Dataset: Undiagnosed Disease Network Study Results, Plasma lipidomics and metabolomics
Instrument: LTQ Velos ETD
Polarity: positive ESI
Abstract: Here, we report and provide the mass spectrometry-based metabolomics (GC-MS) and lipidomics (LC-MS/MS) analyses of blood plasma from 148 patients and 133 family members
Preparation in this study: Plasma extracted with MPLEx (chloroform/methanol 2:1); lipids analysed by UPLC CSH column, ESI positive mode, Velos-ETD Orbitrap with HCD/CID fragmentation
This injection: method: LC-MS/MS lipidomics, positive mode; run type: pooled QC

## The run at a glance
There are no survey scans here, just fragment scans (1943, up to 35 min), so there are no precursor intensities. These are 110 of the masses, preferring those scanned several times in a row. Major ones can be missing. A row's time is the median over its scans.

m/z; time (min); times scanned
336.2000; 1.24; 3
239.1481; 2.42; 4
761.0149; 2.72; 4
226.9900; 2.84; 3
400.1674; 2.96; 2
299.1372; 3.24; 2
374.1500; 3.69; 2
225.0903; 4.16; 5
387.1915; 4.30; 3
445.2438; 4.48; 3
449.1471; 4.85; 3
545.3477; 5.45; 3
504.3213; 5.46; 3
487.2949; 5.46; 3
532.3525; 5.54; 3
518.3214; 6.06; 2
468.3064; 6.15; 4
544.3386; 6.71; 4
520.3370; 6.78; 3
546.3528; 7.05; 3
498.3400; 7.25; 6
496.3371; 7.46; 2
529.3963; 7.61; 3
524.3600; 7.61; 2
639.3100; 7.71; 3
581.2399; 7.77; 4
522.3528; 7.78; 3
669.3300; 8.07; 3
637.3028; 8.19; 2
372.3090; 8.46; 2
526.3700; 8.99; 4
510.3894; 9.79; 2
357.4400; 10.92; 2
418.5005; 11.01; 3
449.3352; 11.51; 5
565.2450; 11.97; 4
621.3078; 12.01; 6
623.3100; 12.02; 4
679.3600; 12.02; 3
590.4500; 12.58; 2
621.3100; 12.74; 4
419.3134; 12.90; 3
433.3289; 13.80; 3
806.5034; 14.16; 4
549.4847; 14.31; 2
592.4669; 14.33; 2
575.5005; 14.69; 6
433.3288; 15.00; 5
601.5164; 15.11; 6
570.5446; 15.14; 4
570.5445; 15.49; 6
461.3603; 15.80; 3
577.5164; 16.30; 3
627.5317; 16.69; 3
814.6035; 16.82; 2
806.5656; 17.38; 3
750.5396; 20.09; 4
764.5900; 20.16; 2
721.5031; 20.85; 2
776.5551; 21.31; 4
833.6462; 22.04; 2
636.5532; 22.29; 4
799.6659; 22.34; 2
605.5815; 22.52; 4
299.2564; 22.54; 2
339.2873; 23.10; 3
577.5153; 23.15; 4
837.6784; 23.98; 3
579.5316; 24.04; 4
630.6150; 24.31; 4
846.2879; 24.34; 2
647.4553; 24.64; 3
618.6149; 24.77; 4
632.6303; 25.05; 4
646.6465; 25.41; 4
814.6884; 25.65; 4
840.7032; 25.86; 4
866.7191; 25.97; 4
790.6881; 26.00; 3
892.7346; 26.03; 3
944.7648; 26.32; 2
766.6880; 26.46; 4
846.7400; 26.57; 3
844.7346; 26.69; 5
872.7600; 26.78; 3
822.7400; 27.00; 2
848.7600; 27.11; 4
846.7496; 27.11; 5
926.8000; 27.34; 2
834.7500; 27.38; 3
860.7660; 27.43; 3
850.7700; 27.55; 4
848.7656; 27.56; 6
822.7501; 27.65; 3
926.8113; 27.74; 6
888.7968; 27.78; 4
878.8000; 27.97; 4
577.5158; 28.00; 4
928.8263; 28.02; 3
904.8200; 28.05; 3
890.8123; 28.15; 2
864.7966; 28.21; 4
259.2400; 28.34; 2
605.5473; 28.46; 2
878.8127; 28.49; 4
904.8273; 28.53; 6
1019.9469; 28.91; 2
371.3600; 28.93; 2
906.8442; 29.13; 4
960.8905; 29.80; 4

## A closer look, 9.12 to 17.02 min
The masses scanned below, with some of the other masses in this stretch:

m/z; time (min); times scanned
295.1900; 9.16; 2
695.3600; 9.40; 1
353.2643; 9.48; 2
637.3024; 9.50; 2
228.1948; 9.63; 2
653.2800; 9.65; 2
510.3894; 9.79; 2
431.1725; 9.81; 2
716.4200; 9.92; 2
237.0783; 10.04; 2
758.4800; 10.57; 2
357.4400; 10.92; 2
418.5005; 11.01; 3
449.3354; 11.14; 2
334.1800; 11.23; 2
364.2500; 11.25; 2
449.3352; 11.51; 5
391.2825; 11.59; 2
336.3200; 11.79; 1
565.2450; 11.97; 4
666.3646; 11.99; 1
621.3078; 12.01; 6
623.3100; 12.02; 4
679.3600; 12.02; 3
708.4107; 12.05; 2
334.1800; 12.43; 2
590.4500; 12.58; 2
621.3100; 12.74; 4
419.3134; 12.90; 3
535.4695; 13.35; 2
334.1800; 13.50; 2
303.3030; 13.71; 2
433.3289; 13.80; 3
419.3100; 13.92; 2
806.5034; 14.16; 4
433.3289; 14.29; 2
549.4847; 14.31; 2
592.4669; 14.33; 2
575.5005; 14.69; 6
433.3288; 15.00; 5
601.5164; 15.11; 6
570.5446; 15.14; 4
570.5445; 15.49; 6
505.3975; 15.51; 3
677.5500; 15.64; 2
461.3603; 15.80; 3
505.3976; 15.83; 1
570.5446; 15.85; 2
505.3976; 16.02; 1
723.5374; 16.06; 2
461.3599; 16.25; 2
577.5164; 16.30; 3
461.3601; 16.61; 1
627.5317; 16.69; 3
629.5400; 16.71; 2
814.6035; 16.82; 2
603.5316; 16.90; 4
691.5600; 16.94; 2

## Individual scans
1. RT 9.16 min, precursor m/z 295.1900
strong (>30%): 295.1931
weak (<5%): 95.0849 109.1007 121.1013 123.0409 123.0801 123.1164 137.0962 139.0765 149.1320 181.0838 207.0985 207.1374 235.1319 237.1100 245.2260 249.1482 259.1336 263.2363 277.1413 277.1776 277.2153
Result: Mass differences fit C2H6O to 249.1482. Fragments with one fitting formula: 149.1320 C11H17+, 137.0962 C9H13O+, 123.1164 C9H15+, 123.0801 C8H11O+, 121.1013 C9H13+, 109.1007 C8H13+, 95.0849 C7H11+.

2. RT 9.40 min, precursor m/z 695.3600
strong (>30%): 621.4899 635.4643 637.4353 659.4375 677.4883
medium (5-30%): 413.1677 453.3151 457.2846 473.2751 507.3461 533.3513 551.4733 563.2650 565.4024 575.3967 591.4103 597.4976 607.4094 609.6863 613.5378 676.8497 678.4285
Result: Tentative composition C36H55O13+.

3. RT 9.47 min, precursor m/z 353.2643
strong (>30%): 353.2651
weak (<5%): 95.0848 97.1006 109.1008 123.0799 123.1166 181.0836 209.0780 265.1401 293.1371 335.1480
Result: Fragments with one fitting formula: 123.1166 C9H15+, 123.0799 C8H11O+, 109.1008 C8H13+, 97.1006 C7H13+, 95.0848 C7H11+.

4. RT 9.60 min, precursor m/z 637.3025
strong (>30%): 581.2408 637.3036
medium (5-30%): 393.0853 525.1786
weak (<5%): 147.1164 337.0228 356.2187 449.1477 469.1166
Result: Mass differences fit C4H8 to 581.2408. Ranked ion formulas (unconfirmed): C29H49O15+, score 0.68; C33H51O8P2+, score 0.27. Top candidate: [M+H]+ of C29H48O15. If C29H49O15+: fragment formulas: 581.2408 C25H41O15+, 525.1786 C21H33O15+, 469.1166 C17H25O15+, 449.1477 C15H29O15+, 393.0853 C11H21O15+.

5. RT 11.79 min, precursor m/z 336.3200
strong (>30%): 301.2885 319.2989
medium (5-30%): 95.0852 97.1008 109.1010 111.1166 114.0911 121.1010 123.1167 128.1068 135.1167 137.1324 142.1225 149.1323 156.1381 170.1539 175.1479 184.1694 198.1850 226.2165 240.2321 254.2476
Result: Fragments with one fitting formula: 135.1167 C10H15+, 128.1068 C7H14NO+, 123.1167 C9H15+, 121.1010 C9H13+, 114.0911 C6H12NO+, 111.1166 C8H15+, 109.1010 C8H13+, 97.1008 C7H13+, 95.0852 C7H11+.

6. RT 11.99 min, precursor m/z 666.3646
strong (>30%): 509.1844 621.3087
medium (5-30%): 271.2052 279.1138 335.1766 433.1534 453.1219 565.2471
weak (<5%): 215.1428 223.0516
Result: Mass differences fit C2H7N to 621.3087. Ranked ion formulas (unconfirmed): C35H58NO7P2+, score 0.47.

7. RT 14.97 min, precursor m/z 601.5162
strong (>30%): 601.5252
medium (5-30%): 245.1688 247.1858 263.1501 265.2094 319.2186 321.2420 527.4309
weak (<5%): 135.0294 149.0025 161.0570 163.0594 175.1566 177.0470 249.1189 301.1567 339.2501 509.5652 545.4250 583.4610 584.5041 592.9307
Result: Fragments with one fitting formula: 163.0594 C6H11O5+, 135.0294 C5H3N4O+. Commonly read as 163.0594 (hexose oxonium), though other structures fit.

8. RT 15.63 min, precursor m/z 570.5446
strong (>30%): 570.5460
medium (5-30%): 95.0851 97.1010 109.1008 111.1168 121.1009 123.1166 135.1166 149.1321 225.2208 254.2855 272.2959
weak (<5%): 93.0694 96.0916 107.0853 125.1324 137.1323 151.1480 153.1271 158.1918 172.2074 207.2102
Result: Fragments with one fitting formula: 153.1271 C10H17O+, 151.1480 C11H19+, 149.1321 C11H17+, 137.1323 C10H17+, 135.1166 C10H15+, 125.1324 C9H17+, 123.1166 C9H15+, 121.1009 C9H13+, 111.1168 C8H15+, 109.1008 C8H13+, 107.0853 C8H11+, 97.1010 C7H13+, 95.0851 C7H11+, 93.0694 C7H9+.

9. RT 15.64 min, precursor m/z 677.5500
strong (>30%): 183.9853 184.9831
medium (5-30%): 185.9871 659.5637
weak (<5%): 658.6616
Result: Reads as inorganic or metal-containing ion. Estimated probability 0.80.

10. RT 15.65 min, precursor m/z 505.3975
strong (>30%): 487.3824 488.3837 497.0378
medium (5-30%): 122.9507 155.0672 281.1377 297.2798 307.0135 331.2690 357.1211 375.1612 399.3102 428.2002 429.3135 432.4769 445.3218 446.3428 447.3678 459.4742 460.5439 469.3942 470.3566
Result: Tentative composition C30H53N2O4+. This scan alone may not settle the call.

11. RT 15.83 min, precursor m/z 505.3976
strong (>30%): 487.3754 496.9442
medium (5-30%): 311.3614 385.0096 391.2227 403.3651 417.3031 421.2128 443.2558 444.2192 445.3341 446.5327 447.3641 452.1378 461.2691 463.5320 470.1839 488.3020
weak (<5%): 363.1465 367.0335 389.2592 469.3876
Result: Tentative composition C30H53N2O4+. This scan alone may not settle the call. Much of the strong signal is not assigned to this ion.

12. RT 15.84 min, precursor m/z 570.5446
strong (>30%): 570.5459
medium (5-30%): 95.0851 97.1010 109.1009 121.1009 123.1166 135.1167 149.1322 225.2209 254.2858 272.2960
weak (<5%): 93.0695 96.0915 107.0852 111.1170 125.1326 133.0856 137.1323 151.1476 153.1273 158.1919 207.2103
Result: Fragments with one fitting formula: 153.1273 C10H17O+, 151.1476 C11H19+, 149.1322 C11H17+, 137.1323 C10H17+, 135.1167 C10H15+, 133.0856 C6H13O3+, 125.1326 C9H17+, 123.1166 C9H15+, 121.1009 C9H13+, 111.1170 C8H15+, 109.1009 C8H13+, 107.0852 C8H11+, 97.1010 C7H13+, 95.0851 C7H11+, 93.0695 C7H9+.

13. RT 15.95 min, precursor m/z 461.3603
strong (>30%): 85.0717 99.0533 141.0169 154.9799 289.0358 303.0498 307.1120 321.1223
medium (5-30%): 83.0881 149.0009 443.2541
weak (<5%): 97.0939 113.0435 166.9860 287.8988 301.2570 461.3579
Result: Ion formula C29H49O4+; adduct and structure open. This scan alone may not settle the call. Much of the strong signal is not assigned to this ion.

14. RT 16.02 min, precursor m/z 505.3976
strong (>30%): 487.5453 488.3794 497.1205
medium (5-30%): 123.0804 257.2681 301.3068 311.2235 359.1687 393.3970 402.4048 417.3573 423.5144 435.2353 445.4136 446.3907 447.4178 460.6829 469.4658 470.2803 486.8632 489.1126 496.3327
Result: Tentative composition C30H53N2O4+. This scan alone may not settle the call. Much of the strong signal is not assigned to this ion.

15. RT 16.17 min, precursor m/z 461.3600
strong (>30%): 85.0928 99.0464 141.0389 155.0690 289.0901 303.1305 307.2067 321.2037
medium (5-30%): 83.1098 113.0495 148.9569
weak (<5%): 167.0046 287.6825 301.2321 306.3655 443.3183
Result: Tentative composition C29H49O4+. This scan alone may not settle the call. Much of the strong signal is not assigned to this ion.

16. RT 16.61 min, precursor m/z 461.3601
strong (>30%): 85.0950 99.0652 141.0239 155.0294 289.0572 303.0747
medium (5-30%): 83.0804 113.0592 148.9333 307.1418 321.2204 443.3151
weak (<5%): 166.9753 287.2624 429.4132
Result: Ion formula C29H49O4+; adduct and structure open. This scan alone may not settle the call. Much of the strong signal is not assigned to this ion.

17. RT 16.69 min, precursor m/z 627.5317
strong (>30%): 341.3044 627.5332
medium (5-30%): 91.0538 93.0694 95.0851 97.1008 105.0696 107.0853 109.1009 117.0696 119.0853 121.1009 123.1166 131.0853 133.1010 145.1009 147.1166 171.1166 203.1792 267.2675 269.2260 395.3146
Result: Tentative composition C41H71O4+.
Fragment ions:
  91.0538 C7H7+
  93.0694 C7H9+
  95.0851 C7H11+
  97.1008 C7H13+
  105.0696 C8H9+
  107.0853 C8H11+
  109.1009 C8H13+
  117.0696 C9H9+
  119.0853 C9H11+
  121.1009 C9H13+
  123.1166 C9H15+
  131.0853 C10H11+
  133.1010 C10H13+
  145.1009 C11H13+
  147.1166 C11H15+
  171.1166 C13H15+
  203.1792 C15H23+
  267.2675 C18H35O+
  269.2260 C20H29+
  341.3044 C21H41O3+
  395.3146 C24H43O4+
  627.5332 precursor

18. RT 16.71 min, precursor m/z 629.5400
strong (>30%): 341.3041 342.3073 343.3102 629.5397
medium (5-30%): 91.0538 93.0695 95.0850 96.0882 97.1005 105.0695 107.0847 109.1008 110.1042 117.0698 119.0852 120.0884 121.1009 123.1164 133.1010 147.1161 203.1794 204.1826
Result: Fragments with one fitting formula: 147.1161 C11H15+, 133.1010 C10H13+, 123.1164 C9H15+, 121.1009 C9H13+, 119.0852 C9H11+, 117.0698 C9H9+, 109.1008 C8H13+, 105.0695 C8H9+, 97.1005 C7H13+, 95.0850 C7H11+, 93.0695 C7H9+, 91.0538 C7H7+. Commonly read as 91.0538 (benzyl or tropylium), though other structures fit.

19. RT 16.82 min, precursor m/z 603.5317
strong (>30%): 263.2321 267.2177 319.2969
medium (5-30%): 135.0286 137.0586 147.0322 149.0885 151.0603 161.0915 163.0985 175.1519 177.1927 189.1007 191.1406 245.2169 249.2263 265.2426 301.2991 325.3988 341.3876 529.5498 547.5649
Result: Tentative composition C39H71O4+.

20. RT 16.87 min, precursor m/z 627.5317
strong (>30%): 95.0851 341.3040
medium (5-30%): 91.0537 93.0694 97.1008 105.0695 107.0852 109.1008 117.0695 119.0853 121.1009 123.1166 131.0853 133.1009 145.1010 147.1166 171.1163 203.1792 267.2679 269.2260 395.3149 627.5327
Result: Tentative composition C41H71O4+.
Fragment ions:
  91.0537 C7H7+
  93.0694 C7H9+
  95.0851 C7H11+
  97.1008 C7H13+
  105.0695 C8H9+
  107.0852 C8H11+
  109.1008 C8H13+
  117.0695 C9H9+
  119.0853 C9H11+
  121.1009 C9H13+
  123.1166 C9H15+
  131.0853 C10H11+
  133.1009 C10H13+
  145.1010 C11H13+
  147.1166 C11H15+
  171.1163 C13H15+
  203.1792 C15H23+
  267.2679 C18H35O+
  269.2260 C20H29+
  341.3040 C21H41O3+
  395.3149 C24H43O4+
  627.5327 precursor

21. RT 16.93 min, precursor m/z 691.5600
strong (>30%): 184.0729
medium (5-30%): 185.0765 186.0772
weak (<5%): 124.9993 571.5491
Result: Reads as inorganic or metal-containing ion. This scan alone may not settle the call. Estimated probability 0.78.

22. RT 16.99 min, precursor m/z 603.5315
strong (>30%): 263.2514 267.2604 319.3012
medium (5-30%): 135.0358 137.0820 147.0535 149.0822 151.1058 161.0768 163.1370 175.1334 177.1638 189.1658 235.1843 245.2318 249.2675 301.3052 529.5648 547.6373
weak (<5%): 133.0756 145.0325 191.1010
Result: Tentative composition C39H71O4+.

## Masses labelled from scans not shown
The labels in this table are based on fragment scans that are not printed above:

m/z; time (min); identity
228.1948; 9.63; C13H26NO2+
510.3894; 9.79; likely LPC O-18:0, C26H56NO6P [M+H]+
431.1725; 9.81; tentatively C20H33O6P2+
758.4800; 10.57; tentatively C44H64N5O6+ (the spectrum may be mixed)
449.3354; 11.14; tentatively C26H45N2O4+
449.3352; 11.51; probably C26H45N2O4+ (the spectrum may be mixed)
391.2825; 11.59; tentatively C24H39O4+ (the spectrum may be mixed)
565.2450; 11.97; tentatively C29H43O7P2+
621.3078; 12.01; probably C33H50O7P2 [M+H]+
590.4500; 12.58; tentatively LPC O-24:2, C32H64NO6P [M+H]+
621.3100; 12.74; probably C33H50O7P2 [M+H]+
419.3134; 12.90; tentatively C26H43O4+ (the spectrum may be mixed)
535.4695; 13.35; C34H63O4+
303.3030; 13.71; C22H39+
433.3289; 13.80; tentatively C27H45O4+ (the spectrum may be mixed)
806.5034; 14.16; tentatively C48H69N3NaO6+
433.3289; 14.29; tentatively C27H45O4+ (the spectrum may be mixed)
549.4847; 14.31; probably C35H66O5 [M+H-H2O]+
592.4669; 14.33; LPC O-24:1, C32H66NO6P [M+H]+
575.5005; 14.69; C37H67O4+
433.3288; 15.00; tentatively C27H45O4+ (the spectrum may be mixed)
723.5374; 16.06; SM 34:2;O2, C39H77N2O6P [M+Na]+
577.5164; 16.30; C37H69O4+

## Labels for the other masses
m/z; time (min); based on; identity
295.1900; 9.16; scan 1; unlabelled
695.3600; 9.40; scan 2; tentatively C36H55O13+
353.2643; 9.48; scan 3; unlabelled
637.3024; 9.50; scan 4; unlabelled
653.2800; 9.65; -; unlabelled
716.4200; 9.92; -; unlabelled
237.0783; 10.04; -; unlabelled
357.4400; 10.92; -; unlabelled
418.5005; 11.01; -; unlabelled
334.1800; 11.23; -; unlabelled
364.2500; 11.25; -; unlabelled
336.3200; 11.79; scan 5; unlabelled
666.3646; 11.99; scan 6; unlabelled
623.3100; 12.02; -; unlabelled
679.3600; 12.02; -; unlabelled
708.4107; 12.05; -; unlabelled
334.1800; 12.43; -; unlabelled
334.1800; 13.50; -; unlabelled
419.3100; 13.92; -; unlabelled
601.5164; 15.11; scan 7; unlabelled
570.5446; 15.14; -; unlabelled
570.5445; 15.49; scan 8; unlabelled
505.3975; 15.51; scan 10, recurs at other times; tentatively C30H53N2O4+ (perhaps background, or a peak's tail)
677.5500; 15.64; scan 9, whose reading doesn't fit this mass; unlabelled
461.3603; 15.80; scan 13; probably C29H49O4+ (the spectrum may be mixed)
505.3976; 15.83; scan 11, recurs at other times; tentatively C30H53N2O4+ (the spectrum may be mixed) (perhaps background, or a peak's tail)
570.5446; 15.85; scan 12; unlabelled
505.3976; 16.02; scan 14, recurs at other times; tentatively C30H53N2O4+ (the spectrum may be mixed) (perhaps background, or a peak's tail)
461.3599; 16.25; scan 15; tentatively C29H49O4+ (the spectrum may be mixed)
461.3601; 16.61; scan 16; probably C29H49O4+ (the spectrum may be mixed)
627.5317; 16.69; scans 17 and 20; tentatively C41H71O4+
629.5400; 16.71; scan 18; unlabelled
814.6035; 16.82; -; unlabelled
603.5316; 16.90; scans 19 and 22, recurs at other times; tentatively C39H71O4+ (perhaps background, or a peak's tail)
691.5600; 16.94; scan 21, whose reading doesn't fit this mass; unlabelled